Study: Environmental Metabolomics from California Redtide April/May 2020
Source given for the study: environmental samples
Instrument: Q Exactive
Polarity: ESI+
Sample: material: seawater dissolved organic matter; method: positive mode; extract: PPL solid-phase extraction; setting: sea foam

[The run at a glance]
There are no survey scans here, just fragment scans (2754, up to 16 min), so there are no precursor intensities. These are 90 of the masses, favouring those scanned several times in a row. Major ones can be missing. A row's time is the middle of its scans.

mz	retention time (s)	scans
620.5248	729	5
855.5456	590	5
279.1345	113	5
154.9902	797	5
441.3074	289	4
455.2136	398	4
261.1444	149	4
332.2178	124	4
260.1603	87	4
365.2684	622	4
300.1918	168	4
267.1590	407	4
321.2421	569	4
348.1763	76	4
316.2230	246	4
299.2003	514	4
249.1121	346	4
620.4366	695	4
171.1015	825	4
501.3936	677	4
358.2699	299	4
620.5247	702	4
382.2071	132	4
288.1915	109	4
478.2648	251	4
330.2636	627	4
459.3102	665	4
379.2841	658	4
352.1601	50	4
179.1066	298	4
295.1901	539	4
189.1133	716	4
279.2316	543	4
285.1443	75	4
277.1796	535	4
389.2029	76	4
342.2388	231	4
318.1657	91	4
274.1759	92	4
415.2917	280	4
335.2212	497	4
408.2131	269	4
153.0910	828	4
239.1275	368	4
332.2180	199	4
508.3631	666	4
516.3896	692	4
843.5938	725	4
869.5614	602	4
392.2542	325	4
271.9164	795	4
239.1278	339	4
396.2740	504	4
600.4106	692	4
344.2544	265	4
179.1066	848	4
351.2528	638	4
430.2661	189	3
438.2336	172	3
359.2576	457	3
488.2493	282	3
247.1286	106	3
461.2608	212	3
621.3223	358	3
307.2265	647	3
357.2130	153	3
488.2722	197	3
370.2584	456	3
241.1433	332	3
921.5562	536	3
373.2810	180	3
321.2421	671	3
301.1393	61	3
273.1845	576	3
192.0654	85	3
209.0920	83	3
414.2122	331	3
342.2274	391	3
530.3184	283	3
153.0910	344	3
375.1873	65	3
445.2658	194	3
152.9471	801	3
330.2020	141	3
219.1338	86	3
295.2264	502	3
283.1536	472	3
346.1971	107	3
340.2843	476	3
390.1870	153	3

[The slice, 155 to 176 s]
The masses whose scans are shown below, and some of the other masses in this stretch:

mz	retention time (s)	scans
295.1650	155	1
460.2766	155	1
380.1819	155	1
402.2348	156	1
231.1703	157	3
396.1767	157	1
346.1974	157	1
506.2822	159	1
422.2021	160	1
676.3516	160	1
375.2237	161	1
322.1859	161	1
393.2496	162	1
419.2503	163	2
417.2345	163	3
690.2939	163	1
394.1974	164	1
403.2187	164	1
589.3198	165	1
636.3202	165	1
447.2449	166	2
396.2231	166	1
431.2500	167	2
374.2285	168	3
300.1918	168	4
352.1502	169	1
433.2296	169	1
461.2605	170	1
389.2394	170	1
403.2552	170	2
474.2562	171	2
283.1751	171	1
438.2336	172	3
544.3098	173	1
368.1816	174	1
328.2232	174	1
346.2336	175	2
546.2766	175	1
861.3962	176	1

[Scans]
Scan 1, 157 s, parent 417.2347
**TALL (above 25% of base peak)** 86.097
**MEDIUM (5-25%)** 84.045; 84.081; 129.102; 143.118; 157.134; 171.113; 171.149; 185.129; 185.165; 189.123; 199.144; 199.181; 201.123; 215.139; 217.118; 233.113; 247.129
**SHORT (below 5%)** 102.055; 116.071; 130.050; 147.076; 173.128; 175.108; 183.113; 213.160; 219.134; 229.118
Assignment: C18H33N4O7+; most likely C18H32N4O7 as [M+H]+. No structure assigned. Confidence 0.93.
Fragment ions:
  84.045 = C4H6NO+
  84.081 = C5H10N+
  86.097 = C5H12N+
  102.055 = C4H8NO2+
  129.102 = C6H13N2O+
  130.050 = C5H8NO3+
  143.118 = C7H15N2O+
  157.134 = C8H17N2O+
  171.113 = C8H15N2O2+
  171.149 = C9H19N2O+
  175.108 = C7H15N2O3+
  183.113 = C9H15N2O2+
  185.129 = C9H17N2O2+
  185.165 = C10H21N2O+
  189.123 = C8H17N2O3+
  199.144 = C10H19N2O2+
  199.181 = C11H23N2O+
  201.123 = C9H17N2O3+
  213.160 = C11H21N2O2+
  215.139 = C10H19N2O3+
  217.118 = C9H17N2O4+
  229.118 = C10H17N2O4+ (C8H16N2O3 lost)
  233.113 = C9H17N2O5+ (C9H16N2O2 lost)
  247.129 = C10H19N2O5+ (C8H14N2O2 lost)

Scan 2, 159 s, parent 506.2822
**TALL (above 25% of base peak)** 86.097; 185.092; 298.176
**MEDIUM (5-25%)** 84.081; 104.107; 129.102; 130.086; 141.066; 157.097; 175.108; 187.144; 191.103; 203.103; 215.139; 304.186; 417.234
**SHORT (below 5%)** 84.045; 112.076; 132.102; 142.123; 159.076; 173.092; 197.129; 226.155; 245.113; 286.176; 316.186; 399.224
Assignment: Ion formula probably C21H40N5O9+. Confidence 0.65.
Fragment ions:
  84.045 = C4H6NO+
  84.081 = C5H10N+
  86.097 = C5H12N+
  104.107 = C5H14NO+
  129.102 = C6H13N2O+
  130.086 = C6H12NO2+
  132.102 = C6H14NO2+
  141.066 = C6H9N2O2+
  157.097 = C7H13N2O2+
  159.076 = C6H11N2O3+
  173.092 = C7H13N2O3+
  175.108 = C7H15N2O3+
  185.092 = C8H13N2O3+
  187.144 = C9H19N2O2+
  191.103 = C7H15N2O4+
  203.103 = C8H15N2O4+
  215.139 = C10H19N2O3+
  286.176 = C13H24N3O4+
  298.176 = C14H24N3O4+
  304.186 = C13H26N3O5+
  316.186 = C14H26N3O5+ (C7H14N2O4 lost)
  417.234 = C18H33N4O7+ (C3H7NO2 lost)
Ranked candidates for C21H39N5O9 [M+H]+:
  CC(C)CC(NC(=O)C(NC(=O)C(N)C(C)O)C(C)O)C(=O)NC(C(=O)NC(C)C(=O)O)C(C)O (in silico): 11%
  other: 89%

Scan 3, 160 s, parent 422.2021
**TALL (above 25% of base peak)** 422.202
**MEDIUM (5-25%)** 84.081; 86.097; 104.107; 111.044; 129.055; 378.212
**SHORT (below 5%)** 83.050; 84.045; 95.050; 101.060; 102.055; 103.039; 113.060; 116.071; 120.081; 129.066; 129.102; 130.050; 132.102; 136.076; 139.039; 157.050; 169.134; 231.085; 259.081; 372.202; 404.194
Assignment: Ion formula probably C19H28N5O6+. This scan alone may not settle the call. Confidence 0.58.
Fragment ions:
  83.050 = C5H7O+
  84.045 = C4H6NO+
  84.081 = C5H10N+
  86.097 = C5H12N+
  95.050 = C6H7O+
  101.060 = C5H9O2+
  102.055 = C4H8NO2+
  103.039 = C4H7O3+
  104.107 = C5H14NO+
  111.044 = C6H7O2+
  113.060 = C6H9O2+
  116.071 = C5H10NO2+
  120.081 = C8H10N+
  129.055 = C6H9O3+
  129.066 = C5H9N2O2+
  129.102 = C6H13N2O+
  130.050 = C5H8NO3+
  132.102 = C6H14NO2+
  136.076 = C8H10NO+
  139.039 = C7H7O3+
  157.050 = C7H9O4+
  169.134 = C9H17N2O+
  259.081 = C9H13N3O6+•
  404.194 = C19H26N5O5+ (H2O lost)
  422.202 = C19H28N5O6+ precursor

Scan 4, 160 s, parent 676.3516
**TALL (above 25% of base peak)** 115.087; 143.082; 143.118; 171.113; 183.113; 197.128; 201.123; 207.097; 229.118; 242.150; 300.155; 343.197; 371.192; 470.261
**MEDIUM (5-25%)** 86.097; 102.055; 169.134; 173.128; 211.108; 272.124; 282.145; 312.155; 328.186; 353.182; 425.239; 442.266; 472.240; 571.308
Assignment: Small ions: 173.128 C8H17N2O2+, 171.113 C8H15N2O2+, 169.134 C9H17N2O+, 143.118 C7H15N2O+, 143.082 C6H11N2O2+, 115.087 C5H11N2O+, 102.055 C4H8NO2+, 86.097 C5H12N+.

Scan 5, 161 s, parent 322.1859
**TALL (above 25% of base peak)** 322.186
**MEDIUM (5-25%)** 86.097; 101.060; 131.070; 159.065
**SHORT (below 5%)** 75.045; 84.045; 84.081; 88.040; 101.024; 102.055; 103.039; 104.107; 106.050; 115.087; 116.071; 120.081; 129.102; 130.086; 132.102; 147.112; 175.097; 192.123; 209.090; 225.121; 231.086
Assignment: Tentative formulas, best first: C14H28NO7+ 0.84. If C14H28NO7+: fragments: 192.123 C8H18NO4+, 175.097 C8H15O4+, 159.065 C7H11O4+, 131.070 C6H11O3+, 103.039 C4H7O3+, 101.060 C5H9O2+, 101.024 C4H5O3+, 75.045 C3H7O2+.

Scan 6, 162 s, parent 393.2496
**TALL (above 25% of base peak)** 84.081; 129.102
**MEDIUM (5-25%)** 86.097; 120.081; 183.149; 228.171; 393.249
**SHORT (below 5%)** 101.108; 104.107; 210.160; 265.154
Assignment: Tentatively Lys-Val-Phe, CC(C)C(NC(=O)C(N)CCCCN)C(=O)NC(Cc1ccccc1)C(=O)O or a related isomer (C20H32N4O4, [M+H]+). Confidence 0.66. Class: Polypeptides.
Fragment ions:
  84.081 = C5H10N+
  86.097 = C5H12N+
  101.108 = C5H13N2+
  120.081 = C8H10N+
  129.102 = C6H13N2O+
  183.149 = C10H19N2O+
  228.171 = C11H22N3O2+ (C9H11NO2 lost)
  265.154 = C14H21N2O3+ (C6H12N2O lost)
  393.249 = C20H33N4O4+ precursor

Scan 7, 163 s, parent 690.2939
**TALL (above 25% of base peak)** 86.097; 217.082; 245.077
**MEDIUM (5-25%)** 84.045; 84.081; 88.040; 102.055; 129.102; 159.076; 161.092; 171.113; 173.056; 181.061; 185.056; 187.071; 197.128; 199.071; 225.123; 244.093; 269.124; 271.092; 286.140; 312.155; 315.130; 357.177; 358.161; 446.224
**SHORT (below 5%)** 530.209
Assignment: Small ions: 173.056 C6H9N2O4+, 171.113 C8H15N2O2+, 161.092 C6H13N2O3+, 159.076 C6H11N2O3+, 129.102 C6H13N2O+, 102.055 C4H8NO2+, 88.040 C3H6NO2+, 86.097 C5H12N+, 84.081 C5H10N+, 84.045 C4H6NO+.

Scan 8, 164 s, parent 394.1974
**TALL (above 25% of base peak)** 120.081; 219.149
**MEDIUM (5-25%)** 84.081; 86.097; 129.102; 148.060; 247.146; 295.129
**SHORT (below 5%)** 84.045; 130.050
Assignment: Likely Val-Phe-Glu, CC(C)C(N)C(=O)NC(Cc1ccccc1)C(=O)NC(CCC(=O)O)C(=O)O or a close isomer (C19H27N3O6, [M+H]+). Confidence 0.70. Class: Polypeptides.
Fragment ions:
  84.045 = C4H6NO+
  84.081 = C5H10N+
  86.097 = C5H12N+
  120.081 = C8H10N+
  129.102 = C6H13N2O+
  148.060 = C5H10NO4+
  219.149 = C13H19N2O+ (C6H9NO5 lost)
  295.129 = C14H19N2O5+ (C5H9NO lost)

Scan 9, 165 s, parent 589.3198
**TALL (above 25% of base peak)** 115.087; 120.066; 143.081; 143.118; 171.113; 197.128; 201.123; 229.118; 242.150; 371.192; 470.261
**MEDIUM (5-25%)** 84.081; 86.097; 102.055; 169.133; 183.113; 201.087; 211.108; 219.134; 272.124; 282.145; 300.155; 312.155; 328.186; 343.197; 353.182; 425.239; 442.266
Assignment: Small ions: 171.113 C8H15N2O2+, 169.133 C9H17N2O+, 143.118 C7H15N2O+, 143.081 C6H11N2O2+, 120.066 C4H10NO3+, 115.087 C5H11N2O+, 102.055 C4H8NO2+, 86.097 C5H12N+, 84.081 C5H10N+.

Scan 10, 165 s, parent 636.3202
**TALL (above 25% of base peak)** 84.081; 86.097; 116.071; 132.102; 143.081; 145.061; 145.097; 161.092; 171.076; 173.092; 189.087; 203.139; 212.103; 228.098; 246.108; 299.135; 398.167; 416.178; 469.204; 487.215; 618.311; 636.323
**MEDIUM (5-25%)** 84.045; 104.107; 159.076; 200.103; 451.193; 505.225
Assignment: Precursor loses H2O to 618.311. Small ions: 173.092 C7H13N2O3+, 171.076 C7H11N2O3+, 161.092 C6H13N2O3+, 159.076 C6H11N2O3+, 145.061 C5H9N2O3+, 143.081 C6H11N2O2+, 132.102 C6H14NO2+, 116.071 C5H10NO2+, 104.107 C5H14NO+, 86.097 C5H12N+, 84.081 C5H10N+, 84.045 C4H6NO+.

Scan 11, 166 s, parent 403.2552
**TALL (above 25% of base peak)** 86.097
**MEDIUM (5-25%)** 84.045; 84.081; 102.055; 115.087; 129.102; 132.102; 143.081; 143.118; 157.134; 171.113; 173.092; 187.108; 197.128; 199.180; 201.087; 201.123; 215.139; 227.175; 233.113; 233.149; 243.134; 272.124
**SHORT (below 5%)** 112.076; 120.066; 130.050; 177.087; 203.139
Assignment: C18H35N4O6+; most likely C18H34N4O6 as [M+H]+. No structure assigned. This scan alone may not settle the call. Confidence 0.90.
Fragment ions:
  84.045 = C4H6NO+
  84.081 = C5H10N+
  86.097 = C5H12N+
  102.055 = C4H8NO2+
  112.076 = C6H10NO+
  115.087 = C5H11N2O+
  129.102 = C6H13N2O+
  130.050 = C5H8NO3+
  132.102 = C6H14NO2+
  143.081 = C6H11N2O2+
  143.118 = C7H15N2O+
  157.134 = C8H17N2O+
  171.113 = C8H15N2O2+
  173.092 = C7H13N2O3+
  177.087 = C6H13N2O4+
  187.108 = C8H15N2O3+
  197.128 = C10H17N2O2+
  199.180 = C11H23N2O+
  201.087 = C8H13N2O4+
  201.123 = C9H17N2O3+
  203.139 = C9H19N2O3+
  215.139 = C10H19N2O3+ (C8H16N2O3 lost)
  227.175 = C12H23N2O2+ (C6H12N2O4 lost)
  233.113 = C9H17N2O5+ (C9H18N2O lost)
  233.149 = C10H21N2O4+ (C8H14N2O2 lost)
  243.134 = C11H19N2O4+ (C7H16N2O2 lost)
  272.124 = C11H18N3O5+ (C7H17NO lost)

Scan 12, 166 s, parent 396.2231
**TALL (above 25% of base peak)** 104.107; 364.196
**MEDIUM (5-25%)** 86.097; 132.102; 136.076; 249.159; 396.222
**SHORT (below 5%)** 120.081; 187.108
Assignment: Small ions: 136.076 C8H10NO+, 132.102 C6H14NO2+, 104.107 C5H14NO+, 86.097 C5H12N+. Tentative formulas, best first: C17H34NO9+ 0.44.

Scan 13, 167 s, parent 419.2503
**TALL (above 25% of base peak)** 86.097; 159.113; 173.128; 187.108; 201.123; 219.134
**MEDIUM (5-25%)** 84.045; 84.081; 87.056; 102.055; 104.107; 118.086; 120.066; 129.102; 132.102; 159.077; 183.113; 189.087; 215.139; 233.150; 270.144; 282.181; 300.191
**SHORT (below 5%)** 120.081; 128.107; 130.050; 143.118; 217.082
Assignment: C18H35N4O7+; most likely C18H34N4O7 as [M+H]+. No structure assigned. This scan alone may not settle the call. Confidence 0.77.
Fragment ions:
  84.045 = C4H6NO+
  84.081 = C5H10N+
  86.097 = C5H12N+
  87.056 = C3H7N2O+
  102.055 = C4H8NO2+
  104.107 = C5H14NO+
  118.086 = C5H12NO2+
  120.066 = C4H10NO3+
  120.081 = C8H10N+
  128.107 = C7H14NO+
  129.102 = C6H13N2O+
  130.050 = C5H8NO3+
  132.102 = C6H14NO2+
  143.118 = C7H15N2O+
  159.077 = C6H11N2O3+
  159.113 = C7H15N2O2+
  173.128 = C8H17N2O2+
  183.113 = C9H15N2O2+
  187.108 = C8H15N2O3+
  189.087 = C7H13N2O4+
  201.123 = C9H17N2O3+
  215.139 = C10H19N2O3+
  217.082 = C8H13N2O5+
  219.134 = C9H19N2O4+
  233.150 = C10H21N2O4+ (C8H14N2O3 lost)
  270.144 = C12H20N3O4+ (C6H15NO3 lost)
  282.181 = C14H24N3O3+ (C4H11NO4 lost)
  300.191 = C14H26N3O4+ (C4H9NO3 lost)

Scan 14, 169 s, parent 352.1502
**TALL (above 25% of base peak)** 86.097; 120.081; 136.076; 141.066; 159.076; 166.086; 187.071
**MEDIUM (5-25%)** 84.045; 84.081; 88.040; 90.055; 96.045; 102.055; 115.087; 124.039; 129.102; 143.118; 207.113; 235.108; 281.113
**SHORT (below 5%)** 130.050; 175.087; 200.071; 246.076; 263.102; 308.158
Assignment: Tentatively Ala-Asp-Phe, CC(N)C(=O)NC(CC(=O)O)C(=O)NC(Cc1ccccc1)C(=O)O or a related isomer (C16H21N3O6, [M+H]+). Confidence 0.64.
Fragment ions:
  84.045 = C4H6NO+
  84.081 = C5H10N+
  86.097 = C5H12N+
  88.040 = C3H6NO2+
  90.055 = C3H8NO2+
  96.045 = C5H6NO+
  102.055 = C4H8NO2+
  115.087 = C5H11N2O+
  120.081 = C8H10N+
  124.039 = C6H6NO2+
  129.102 = C6H13N2O+
  136.076 = C8H10NO+
  141.066 = C6H9N2O2+
  143.118 = C7H15N2O+
  159.076 = C6H11N2O3+ (C10H11NO3 lost)
  166.086 = C9H12NO2+ (C7H10N2O4 lost)
  187.071 = C7H11N2O4+ (C9H11NO2 lost)
  200.071 = C12H10NO2+ (C4H12N2O4 lost)
  207.113 = C11H15N2O2+ (C5H7NO4 lost)
  235.108 = C12H15N2O3+ (C4H7NO3 lost)
  246.076 = C13H12NO4+ (C3H10N2O2 lost)
  281.113 = C13H17N2O5+ (C3H5NO lost)

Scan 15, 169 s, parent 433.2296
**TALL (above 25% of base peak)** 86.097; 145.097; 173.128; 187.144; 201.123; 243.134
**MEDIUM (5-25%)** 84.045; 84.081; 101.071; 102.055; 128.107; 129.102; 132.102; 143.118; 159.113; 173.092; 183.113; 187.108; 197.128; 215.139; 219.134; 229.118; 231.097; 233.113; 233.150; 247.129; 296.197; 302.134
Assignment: C18H33N4O8+; most likely C18H32N4O8 as [M+H]+. No structure assigned. Confidence 0.78.
Fragment ions:
  84.045 = C4H6NO+
  84.081 = C5H10N+
  86.097 = C5H12N+
  101.071 = C4H9N2O+
  102.055 = C4H8NO2+
  128.107 = C7H14NO+
  129.102 = C6H13N2O+
  132.102 = C6H14NO2+
  143.118 = C7H15N2O+
  159.113 = C7H15N2O2+
  173.092 = C7H13N2O3+
  173.128 = C8H17N2O2+
  183.113 = C9H15N2O2+
  187.108 = C8H15N2O3+
  187.144 = C9H19N2O2+
  197.128 = C10H17N2O2+
  201.123 = C9H17N2O3+
  215.139 = C10H19N2O3+
  219.134 = C9H19N2O4+
  229.118 = C10H17N2O4+
  231.097 = C9H15N2O5+
  233.113 = C9H17N2O5+
  233.150 = C10H21N2O4+
  243.134 = C11H19N2O4+ (C7H14N2O4 lost)
  247.129 = C10H19N2O5+ (C8H14N2O3 lost)
  296.197 = C15H26N3O3+ (C3H7NO5 lost)
  302.134 = C12H20N3O6+ (C6H13NO2 lost)

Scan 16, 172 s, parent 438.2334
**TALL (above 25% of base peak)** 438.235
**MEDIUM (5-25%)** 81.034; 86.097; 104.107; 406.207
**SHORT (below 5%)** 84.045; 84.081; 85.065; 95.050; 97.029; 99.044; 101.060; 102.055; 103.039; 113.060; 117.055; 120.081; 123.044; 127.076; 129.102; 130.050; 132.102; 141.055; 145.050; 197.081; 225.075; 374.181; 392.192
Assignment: Precursor loses CH4O to 406.207. Tentative formulas, best first: C19H36NO10+ 0.86. If C19H36NO10+: peaks explained: 406.207 C18H32NO9+, 392.192 C17H30NO9+, 374.181 C17H28NO8+, 225.075 C11H13O5+, 197.081 C10H13O4+, 145.050 C6H9O4+, 141.055 C7H9O3+, 127.076 C7H11O2+, 123.044 C7H7O2+, 117.055 C5H9O3+, 113.060 C6H9O2+, 103.039 C4H7O3+, 101.060 C5H9O2+, 99.044 C5H7O2+, 95.050 C6H7O+, 85.065 C5H9O+, 81.034 C5H5O+.

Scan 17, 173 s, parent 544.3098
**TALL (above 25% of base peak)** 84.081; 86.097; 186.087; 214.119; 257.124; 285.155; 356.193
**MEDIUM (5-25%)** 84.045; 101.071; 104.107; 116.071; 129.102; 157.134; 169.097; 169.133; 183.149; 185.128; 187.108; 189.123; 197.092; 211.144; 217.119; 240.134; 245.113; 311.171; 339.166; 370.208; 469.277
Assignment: Small ions: 169.133 C9H17N2O+, 169.097 C8H13N2O2+, 157.134 C8H17N2O+, 129.102 C6H13N2O+, 116.071 C5H10NO2+, 104.107 C5H14NO+, 101.071 C4H9N2O+, 86.097 C5H12N+, 84.081 C5H10N+, 84.045 C4H6NO+.

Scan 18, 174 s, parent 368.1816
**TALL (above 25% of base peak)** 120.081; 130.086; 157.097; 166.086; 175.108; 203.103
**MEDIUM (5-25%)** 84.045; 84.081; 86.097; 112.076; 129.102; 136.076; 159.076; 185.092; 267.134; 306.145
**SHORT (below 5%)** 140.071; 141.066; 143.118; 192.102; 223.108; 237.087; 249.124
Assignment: Tentatively Thr-Thr-Phe, CC(O)C(N)C(=O)NC(C(=O)NC(Cc1ccccc1)C(=O)O)C(C)O or a related isomer (C17H25N3O6, [M+H]+). Confidence 0.64. Class: Polypeptides.
Fragment ions:
  84.045 = C4H6NO+
  84.081 = C5H10N+
  86.097 = C5H12N+
  112.076 = C6H10NO+
  120.081 = C8H10N+
  129.102 = C6H13N2O+
  130.086 = C6H12NO2+
  136.076 = C8H10NO+
  157.097 = C7H13N2O2+
  159.076 = C6H11N2O3+
  166.086 = C9H12NO2+
  175.108 = C7H15N2O3+ (C10H11NO3 lost)
  185.092 = C8H13N2O3+ (C9H13NO3 lost)
  192.102 = C11H14NO2+ (C6H12N2O4 lost)
  203.103 = C8H15N2O4+ (C9H11NO2 lost)
  223.108 = C11H15N2O3+ (C6H11NO3 lost)
  249.124 = C13H17N2O3+ (C4H9NO3 lost)
  267.134 = C13H19N2O4+ (C4H7NO2 lost)
  306.145 = C15H20N3O4+ (C2H6O2 lost)

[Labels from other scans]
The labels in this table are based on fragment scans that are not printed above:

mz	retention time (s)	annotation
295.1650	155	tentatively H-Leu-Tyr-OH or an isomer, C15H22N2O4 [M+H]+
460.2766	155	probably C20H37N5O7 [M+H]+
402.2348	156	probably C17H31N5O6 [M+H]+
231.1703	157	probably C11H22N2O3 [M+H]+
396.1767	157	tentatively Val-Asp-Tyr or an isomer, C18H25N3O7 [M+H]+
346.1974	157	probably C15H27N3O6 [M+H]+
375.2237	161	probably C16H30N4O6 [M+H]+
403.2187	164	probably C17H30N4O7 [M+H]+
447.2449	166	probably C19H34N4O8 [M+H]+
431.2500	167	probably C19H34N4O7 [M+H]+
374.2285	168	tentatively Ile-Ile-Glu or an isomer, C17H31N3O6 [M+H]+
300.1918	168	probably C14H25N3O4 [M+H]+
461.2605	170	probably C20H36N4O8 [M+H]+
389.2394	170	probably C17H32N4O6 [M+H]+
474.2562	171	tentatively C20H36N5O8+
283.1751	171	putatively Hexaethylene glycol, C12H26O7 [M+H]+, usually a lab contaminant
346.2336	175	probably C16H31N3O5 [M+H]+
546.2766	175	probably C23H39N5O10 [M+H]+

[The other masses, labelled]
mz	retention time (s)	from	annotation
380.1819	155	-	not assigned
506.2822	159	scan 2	tentatively C21H40N5O9+
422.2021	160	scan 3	tentatively C19H28N5O6+
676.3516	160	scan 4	not assigned
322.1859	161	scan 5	not assigned
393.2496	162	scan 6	tentatively Lys-Val-Phe or an isomer, C20H32N4O4 [M+H]+
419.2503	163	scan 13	probably C18H34N4O7 [M+H]+
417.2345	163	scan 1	probably C18H32N4O7 [M+H]+
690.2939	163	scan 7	not assigned
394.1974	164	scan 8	likely Val-Phe-Glu or an isomer, C19H27N3O6 [M+H]+
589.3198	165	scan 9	not assigned
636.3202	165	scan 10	not assigned
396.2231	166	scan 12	not assigned
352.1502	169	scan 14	tentatively Ala-Asp-Phe or an isomer, C16H21N3O6 [M+H]+
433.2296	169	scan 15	probably C18H32N4O8 [M+H]+
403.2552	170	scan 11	probably C18H34N4O6 [M+H]+
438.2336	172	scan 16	not assigned
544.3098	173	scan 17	not assigned
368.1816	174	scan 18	tentatively Thr-Thr-Phe or an isomer, C17H25N3O6 [M+H]+
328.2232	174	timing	probably [M+H-H2O]+ of the molecule that gives 346.2336 (C16H31N3O5)
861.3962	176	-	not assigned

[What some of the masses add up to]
- At 175 s, 2 masses probably come from one molecule, C16H31N3O5: 346.2336 [M+H]+ and 328.2232 [M+H-H2O]+.